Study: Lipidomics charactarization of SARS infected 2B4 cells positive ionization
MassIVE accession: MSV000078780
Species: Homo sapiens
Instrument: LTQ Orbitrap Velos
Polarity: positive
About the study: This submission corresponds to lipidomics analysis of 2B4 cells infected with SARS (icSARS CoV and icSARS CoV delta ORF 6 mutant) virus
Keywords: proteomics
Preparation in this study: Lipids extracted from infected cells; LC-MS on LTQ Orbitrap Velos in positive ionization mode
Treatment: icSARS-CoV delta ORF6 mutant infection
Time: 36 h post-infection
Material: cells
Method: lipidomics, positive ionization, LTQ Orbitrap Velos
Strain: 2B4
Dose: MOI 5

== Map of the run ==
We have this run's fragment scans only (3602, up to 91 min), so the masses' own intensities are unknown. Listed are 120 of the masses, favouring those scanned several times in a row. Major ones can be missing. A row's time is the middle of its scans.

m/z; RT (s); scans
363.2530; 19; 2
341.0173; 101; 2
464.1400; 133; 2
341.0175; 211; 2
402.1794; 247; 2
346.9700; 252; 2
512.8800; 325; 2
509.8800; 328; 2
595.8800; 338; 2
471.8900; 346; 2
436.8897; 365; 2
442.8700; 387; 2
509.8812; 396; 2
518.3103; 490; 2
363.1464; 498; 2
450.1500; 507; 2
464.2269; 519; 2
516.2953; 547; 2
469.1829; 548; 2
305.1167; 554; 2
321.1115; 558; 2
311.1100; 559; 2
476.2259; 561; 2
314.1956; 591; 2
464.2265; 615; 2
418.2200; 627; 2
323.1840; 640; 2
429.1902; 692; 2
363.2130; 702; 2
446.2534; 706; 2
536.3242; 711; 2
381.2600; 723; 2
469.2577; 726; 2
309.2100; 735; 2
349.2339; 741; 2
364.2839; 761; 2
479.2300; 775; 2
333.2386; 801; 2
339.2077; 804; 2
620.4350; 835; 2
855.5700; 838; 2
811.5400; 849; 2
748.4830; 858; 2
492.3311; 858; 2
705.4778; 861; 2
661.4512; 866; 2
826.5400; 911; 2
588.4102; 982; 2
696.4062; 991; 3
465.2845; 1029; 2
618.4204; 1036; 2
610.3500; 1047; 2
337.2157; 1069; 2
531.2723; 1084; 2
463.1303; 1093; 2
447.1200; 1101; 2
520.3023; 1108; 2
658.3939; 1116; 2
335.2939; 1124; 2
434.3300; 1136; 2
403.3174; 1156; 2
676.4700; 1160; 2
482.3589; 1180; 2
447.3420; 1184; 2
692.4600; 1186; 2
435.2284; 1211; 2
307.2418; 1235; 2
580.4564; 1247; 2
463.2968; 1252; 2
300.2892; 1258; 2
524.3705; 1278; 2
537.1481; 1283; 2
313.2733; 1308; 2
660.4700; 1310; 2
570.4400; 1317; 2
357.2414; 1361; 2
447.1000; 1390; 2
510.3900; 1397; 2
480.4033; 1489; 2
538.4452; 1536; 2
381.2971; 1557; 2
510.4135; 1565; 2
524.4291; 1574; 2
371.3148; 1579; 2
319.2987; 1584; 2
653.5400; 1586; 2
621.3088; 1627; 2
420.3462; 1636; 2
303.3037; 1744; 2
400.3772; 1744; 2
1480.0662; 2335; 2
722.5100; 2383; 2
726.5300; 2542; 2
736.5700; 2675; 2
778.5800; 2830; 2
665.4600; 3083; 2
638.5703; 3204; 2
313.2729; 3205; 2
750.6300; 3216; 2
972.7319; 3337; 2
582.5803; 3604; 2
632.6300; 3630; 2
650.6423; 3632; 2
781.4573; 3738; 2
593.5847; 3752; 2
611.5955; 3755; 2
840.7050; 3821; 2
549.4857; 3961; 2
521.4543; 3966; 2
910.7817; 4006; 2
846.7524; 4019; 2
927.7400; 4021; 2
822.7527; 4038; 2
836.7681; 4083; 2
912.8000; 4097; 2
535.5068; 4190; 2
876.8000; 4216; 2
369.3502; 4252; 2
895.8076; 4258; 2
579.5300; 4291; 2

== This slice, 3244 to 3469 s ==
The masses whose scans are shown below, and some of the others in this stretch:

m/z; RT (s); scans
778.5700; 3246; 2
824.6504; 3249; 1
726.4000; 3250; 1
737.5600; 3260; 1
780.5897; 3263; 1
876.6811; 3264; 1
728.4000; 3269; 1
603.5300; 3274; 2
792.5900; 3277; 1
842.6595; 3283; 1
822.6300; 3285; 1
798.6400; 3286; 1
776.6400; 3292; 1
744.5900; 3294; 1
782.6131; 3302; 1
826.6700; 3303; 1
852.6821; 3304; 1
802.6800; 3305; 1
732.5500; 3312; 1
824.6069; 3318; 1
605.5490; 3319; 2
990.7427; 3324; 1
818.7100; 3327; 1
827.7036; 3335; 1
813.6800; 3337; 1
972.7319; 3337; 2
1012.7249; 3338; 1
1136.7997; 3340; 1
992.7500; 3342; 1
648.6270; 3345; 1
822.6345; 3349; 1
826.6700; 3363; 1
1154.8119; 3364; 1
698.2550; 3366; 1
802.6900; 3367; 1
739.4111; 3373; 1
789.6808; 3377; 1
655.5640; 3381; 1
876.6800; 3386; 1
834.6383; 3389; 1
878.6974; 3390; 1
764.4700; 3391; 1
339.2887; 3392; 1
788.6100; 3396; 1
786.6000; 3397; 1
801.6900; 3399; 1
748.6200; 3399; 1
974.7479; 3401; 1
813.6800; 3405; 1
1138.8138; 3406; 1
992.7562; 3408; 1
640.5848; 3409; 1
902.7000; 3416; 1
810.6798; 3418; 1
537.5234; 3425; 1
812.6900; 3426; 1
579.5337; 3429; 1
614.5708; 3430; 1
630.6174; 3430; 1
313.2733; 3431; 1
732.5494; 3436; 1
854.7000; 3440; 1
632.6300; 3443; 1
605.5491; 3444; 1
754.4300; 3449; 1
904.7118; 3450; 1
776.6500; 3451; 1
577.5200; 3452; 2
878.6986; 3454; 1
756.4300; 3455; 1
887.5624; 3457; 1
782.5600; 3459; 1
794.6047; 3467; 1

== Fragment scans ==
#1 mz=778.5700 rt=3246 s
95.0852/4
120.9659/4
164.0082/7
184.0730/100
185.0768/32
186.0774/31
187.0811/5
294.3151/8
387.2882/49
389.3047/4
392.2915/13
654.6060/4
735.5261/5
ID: Tentative composition C45H81NO7P+. This scan alone may not settle the call.
Peak formulas, by exact mass:
- 95.0852 C7H11+
- 184.0730 C5H15NO4P+
- 294.3151 C20H40N+
- 387.2882 C25H39O3+
- 389.3047 C25H41O3+
- 392.2915 C20H43NO4P+

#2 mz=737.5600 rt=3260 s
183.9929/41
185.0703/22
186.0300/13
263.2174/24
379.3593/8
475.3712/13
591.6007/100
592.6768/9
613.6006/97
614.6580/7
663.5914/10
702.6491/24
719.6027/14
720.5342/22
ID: Tentative composition C42H78N2O6P+. This scan alone may not settle the call.

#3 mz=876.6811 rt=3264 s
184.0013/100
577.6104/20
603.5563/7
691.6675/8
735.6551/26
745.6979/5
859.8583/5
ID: Tentative composition C52H95NO7P+.

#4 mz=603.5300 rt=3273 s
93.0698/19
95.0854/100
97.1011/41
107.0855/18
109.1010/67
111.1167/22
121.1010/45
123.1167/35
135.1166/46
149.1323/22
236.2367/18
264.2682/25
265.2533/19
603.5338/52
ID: Ion C39H71O4+, likely [M+H-H2O]+ of C39H72O5; structure open. Class: Glycerolipids.
Peak formulas, by exact mass:
- 93.0698 C7H9+
- 95.0854 C7H11+
- 97.1011 C7H13+
- 107.0855 C8H11+
- 109.1010 C8H13+
- 111.1167 C8H15+
- 121.1010 C9H13+
- 123.1167 C9H15+
- 135.1166 C10H15+
- 149.1323 C11H17+
- 265.2533 C18H33O+
- 603.5338 C39H71O4+ precursor

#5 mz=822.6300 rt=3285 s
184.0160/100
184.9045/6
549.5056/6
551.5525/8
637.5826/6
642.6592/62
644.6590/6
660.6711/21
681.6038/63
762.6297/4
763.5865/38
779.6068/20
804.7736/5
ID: Tentative composition C48H89NO7P+.
Peak formulas, by exact mass:
- 184.0160 C7H7NO3P+
- 551.5525 C40H71+
- 763.5865 C45H82NO6P+•

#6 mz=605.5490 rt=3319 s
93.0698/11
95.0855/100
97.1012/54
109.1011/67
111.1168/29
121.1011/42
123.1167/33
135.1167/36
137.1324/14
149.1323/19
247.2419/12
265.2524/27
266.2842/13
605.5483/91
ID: Composition C39H73O4+; not identified further. Class: Glycerolipids.
Peak formulas, by exact mass:
- 93.0698 C7H9+
- 95.0855 C7H11+
- 97.1012 C7H13+
- 109.1011 C8H13+
- 111.1168 C8H15+
- 121.1011 C9H13+
- 123.1167 C9H15+
- 135.1167 C10H15+
- 137.1324 C10H17+
- 149.1323 C11H17+
- 247.2419 C18H31+
- 265.2524 C18H33O+
- 605.5483 C39H73O4+ precursor

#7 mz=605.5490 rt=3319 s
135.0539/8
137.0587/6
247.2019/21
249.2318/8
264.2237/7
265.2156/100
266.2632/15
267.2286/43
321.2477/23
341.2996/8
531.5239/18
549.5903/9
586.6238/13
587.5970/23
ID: Tentative composition C39H73O4+.

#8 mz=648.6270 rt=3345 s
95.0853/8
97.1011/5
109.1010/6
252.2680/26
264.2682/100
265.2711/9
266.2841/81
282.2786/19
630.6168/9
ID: The fragments point to ceramide: Cer 18:1;O2/24:1, C42H81NO3, [M+H]+.
Peak formulas, by exact mass:
- 95.0853 C7H11+
- 97.1011 C7H13+
- 109.1010 C8H13+
- 252.2680 C17H34N+
- 264.2682 C18H34N+
- 266.2841 C18H36N+
- 282.2786 C18H36NO+
- 630.6168 C42H80NO2+ (loss of H2O)

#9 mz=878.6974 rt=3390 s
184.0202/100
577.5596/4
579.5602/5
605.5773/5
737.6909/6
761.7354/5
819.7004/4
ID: Tentative composition C52H97NO7P+.

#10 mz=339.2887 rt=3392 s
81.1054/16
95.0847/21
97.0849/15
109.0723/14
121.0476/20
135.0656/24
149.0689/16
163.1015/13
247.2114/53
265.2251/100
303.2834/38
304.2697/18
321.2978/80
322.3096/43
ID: Tentative composition C21H39O3+. This scan alone may not settle the call. Some main peaks are unassigned, so the spectrum may be mixed.

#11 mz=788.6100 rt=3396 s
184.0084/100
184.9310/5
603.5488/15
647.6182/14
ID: Tentative composition C44H87NO8P+. This scan alone may not settle the call.

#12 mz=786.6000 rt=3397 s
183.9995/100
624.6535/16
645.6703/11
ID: Tentative composition C44H85NO8P+. This scan alone may not settle the call.
Peak formulas, by exact mass:
- 183.9995 C3H7NO6P+

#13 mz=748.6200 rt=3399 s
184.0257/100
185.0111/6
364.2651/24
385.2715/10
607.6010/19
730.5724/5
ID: Tentative composition C42H87NO7P+. This scan alone may not settle the call.

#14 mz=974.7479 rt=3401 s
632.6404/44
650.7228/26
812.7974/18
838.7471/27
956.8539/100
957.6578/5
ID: Tentative composition C54H104NO13+. Some main peaks are unassigned, so the spectrum may be mixed.

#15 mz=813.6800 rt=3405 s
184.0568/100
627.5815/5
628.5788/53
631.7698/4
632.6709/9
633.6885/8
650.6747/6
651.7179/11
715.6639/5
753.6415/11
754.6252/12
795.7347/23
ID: Tentative composition C47H94N2O6P+. This scan alone may not settle the call. Some main peaks are unassigned, so the spectrum may be mixed.

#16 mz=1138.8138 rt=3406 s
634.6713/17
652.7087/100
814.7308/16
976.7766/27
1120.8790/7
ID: Tentative composition C60H116NO18+. This scan alone may not settle the call.

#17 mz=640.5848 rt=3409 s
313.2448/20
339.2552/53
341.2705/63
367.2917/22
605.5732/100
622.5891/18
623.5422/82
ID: Composition C39H78NO5+; not identified further. This scan alone may not settle the call.

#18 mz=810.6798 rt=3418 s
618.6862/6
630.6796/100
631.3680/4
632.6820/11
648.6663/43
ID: Tentative composition C48H92NO8+. This scan alone may not settle the call.

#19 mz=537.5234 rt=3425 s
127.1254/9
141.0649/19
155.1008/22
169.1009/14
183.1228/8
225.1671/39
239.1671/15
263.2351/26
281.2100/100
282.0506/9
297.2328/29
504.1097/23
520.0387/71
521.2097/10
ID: By mass alone: 169.1009 C13H13+, 141.0649 C6H9N2O2+.

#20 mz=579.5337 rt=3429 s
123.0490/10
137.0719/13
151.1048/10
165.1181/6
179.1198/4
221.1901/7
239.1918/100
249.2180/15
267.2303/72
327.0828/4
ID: Tentative composition C37H71O4+.

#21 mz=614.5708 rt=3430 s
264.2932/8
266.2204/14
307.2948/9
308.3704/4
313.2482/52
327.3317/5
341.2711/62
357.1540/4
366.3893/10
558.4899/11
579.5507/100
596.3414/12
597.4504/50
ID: Tentative composition C37H76NO5+. Some main peaks are unassigned, so the spectrum may be mixed.

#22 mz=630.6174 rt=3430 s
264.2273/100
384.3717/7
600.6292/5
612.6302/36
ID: Tentative composition C42H80NO2+. This scan alone may not settle the call. Some main peaks are unassigned, so the spectrum may be mixed.

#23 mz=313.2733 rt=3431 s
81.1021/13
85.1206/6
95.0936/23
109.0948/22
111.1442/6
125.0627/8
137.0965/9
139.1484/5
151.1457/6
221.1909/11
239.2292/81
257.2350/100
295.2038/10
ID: Tentative composition C19H37O3+. This scan alone may not settle the call. Some main peaks are unassigned, so the spectrum may be mixed.

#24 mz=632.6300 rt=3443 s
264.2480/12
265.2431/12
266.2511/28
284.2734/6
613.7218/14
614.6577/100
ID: Composition C42H82NO2+; not identified further. This scan alone may not settle the call. Some main peaks are unassigned, so the spectrum may be mixed.

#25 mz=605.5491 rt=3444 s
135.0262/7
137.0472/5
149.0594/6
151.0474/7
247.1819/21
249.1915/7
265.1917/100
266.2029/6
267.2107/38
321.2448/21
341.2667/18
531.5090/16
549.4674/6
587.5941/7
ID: Composition C39H73O4+; not identified further. This scan alone may not settle the call.

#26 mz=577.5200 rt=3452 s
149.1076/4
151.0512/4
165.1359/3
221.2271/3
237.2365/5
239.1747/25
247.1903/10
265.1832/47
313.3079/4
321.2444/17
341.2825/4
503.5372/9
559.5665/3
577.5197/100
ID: Composition C37H69O4+; not identified further. This scan alone may not settle the call.

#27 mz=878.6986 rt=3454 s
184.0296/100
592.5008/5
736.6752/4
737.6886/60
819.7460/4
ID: Tentative composition C52H97NO7P+. This scan alone may not settle the call.
Peak formulas, by exact mass:
- 736.6752 C46H91NO3P+

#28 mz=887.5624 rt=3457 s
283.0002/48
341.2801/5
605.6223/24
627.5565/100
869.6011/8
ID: Tentatively the lipid PI 38:4 (C47H83O13P, [M+H]+).
Peak formulas, by exact mass:
- 283.0002 C11H8O7P+
- 605.6223 C41H81O2+
- 627.5565 C38H75O6+

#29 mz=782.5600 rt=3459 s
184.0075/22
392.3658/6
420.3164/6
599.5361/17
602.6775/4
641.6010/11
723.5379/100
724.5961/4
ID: Tentative composition C42H82NNaO8P+. This scan alone may not settle the call.

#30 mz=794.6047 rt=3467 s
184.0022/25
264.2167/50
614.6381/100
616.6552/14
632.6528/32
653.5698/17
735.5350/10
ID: Ion C46H85NO7P+, likely [M+H]+ of C46H84NO7P; structure open. Class: Glycerophospholipids. This scan alone may not settle the call.
Peak formulas, by exact mass:
- 264.2167 C13H30NO4+
- 735.5350 C43H76O7P+ (loss of C3H9N)

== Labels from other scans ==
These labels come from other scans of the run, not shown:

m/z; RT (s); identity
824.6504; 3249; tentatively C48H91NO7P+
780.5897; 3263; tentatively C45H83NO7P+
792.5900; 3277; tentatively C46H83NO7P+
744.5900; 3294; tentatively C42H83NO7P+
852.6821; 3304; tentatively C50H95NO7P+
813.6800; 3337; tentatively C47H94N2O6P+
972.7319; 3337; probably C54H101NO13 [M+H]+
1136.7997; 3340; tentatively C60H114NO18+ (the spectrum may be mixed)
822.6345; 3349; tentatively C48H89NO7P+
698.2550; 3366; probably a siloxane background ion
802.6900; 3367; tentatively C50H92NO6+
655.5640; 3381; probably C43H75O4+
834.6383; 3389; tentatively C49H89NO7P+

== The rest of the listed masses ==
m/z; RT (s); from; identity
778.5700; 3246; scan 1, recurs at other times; tentatively C45H81NO7P+ (perhaps background, or a peak's tail)
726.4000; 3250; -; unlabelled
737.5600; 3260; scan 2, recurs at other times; tentatively C42H78N2O6P+ (perhaps background, or a peak's tail)
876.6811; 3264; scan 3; tentatively C52H95NO7P+
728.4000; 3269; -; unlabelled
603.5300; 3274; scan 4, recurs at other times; probably C39H72O5 [M+H-H2O]+ (perhaps background, or a peak's tail)
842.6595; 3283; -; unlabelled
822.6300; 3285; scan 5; tentatively C48H89NO7P+
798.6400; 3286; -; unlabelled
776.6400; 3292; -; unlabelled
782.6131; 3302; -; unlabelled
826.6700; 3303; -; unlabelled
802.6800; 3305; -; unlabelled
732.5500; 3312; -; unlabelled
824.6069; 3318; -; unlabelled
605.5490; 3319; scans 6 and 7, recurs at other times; C39H73O4+ (perhaps background, or a peak's tail)
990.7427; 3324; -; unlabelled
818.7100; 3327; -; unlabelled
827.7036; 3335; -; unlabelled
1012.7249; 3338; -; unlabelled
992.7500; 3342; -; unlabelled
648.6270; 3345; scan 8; Cer 18:1;O2/24:1, C42H81NO3 [M+H]+
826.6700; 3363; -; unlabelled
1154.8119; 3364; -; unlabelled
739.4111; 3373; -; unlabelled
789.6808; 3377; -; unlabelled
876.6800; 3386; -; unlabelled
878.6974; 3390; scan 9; tentatively C52H97NO7P+
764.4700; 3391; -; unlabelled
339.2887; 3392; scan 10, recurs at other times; tentatively C21H39O3+ (the spectrum may be mixed) (perhaps background, or a peak's tail)
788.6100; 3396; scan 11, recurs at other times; tentatively C44H87NO8P+ (perhaps background, or a peak's tail)
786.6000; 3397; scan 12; tentatively C44H85NO8P+
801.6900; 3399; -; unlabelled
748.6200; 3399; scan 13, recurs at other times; tentatively C42H87NO7P+ (perhaps background, or a peak's tail)
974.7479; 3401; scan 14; tentatively C54H104NO13+ (the spectrum may be mixed)
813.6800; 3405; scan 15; tentatively C47H94N2O6P+ (the spectrum may be mixed)
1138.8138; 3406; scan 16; tentatively C60H116NO18+
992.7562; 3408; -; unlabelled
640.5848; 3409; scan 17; probably C39H78NO5+
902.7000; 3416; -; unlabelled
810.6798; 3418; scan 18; tentatively C48H92NO8+
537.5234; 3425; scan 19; unlabelled
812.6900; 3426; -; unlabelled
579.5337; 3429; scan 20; tentatively C37H71O4+
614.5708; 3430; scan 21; tentatively C37H76NO5+ (the spectrum may be mixed)
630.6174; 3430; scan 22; tentatively C42H80NO2+ (the spectrum may be mixed)
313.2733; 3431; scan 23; tentatively C19H37O3+ (the spectrum may be mixed)
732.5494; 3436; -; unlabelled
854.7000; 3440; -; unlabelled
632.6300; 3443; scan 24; probably C42H82NO2+ (the spectrum may be mixed)
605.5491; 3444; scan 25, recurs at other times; probably C39H73O4+ (perhaps background, or a peak's tail)
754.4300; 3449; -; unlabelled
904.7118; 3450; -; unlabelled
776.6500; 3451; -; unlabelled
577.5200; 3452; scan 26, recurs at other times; probably C37H69O4+ (perhaps background, or a peak's tail)
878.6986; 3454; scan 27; tentatively C52H97NO7P+
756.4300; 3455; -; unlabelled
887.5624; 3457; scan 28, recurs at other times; tentatively PI 38:4, C47H83O13P [M+H]+ (perhaps background, or a peak's tail)
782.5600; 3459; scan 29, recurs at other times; tentatively C42H82NNaO8P+ (perhaps background, or a peak's tail)
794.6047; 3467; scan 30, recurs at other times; probably C46H84NO7P [M+H]+ (perhaps background, or a peak's tail)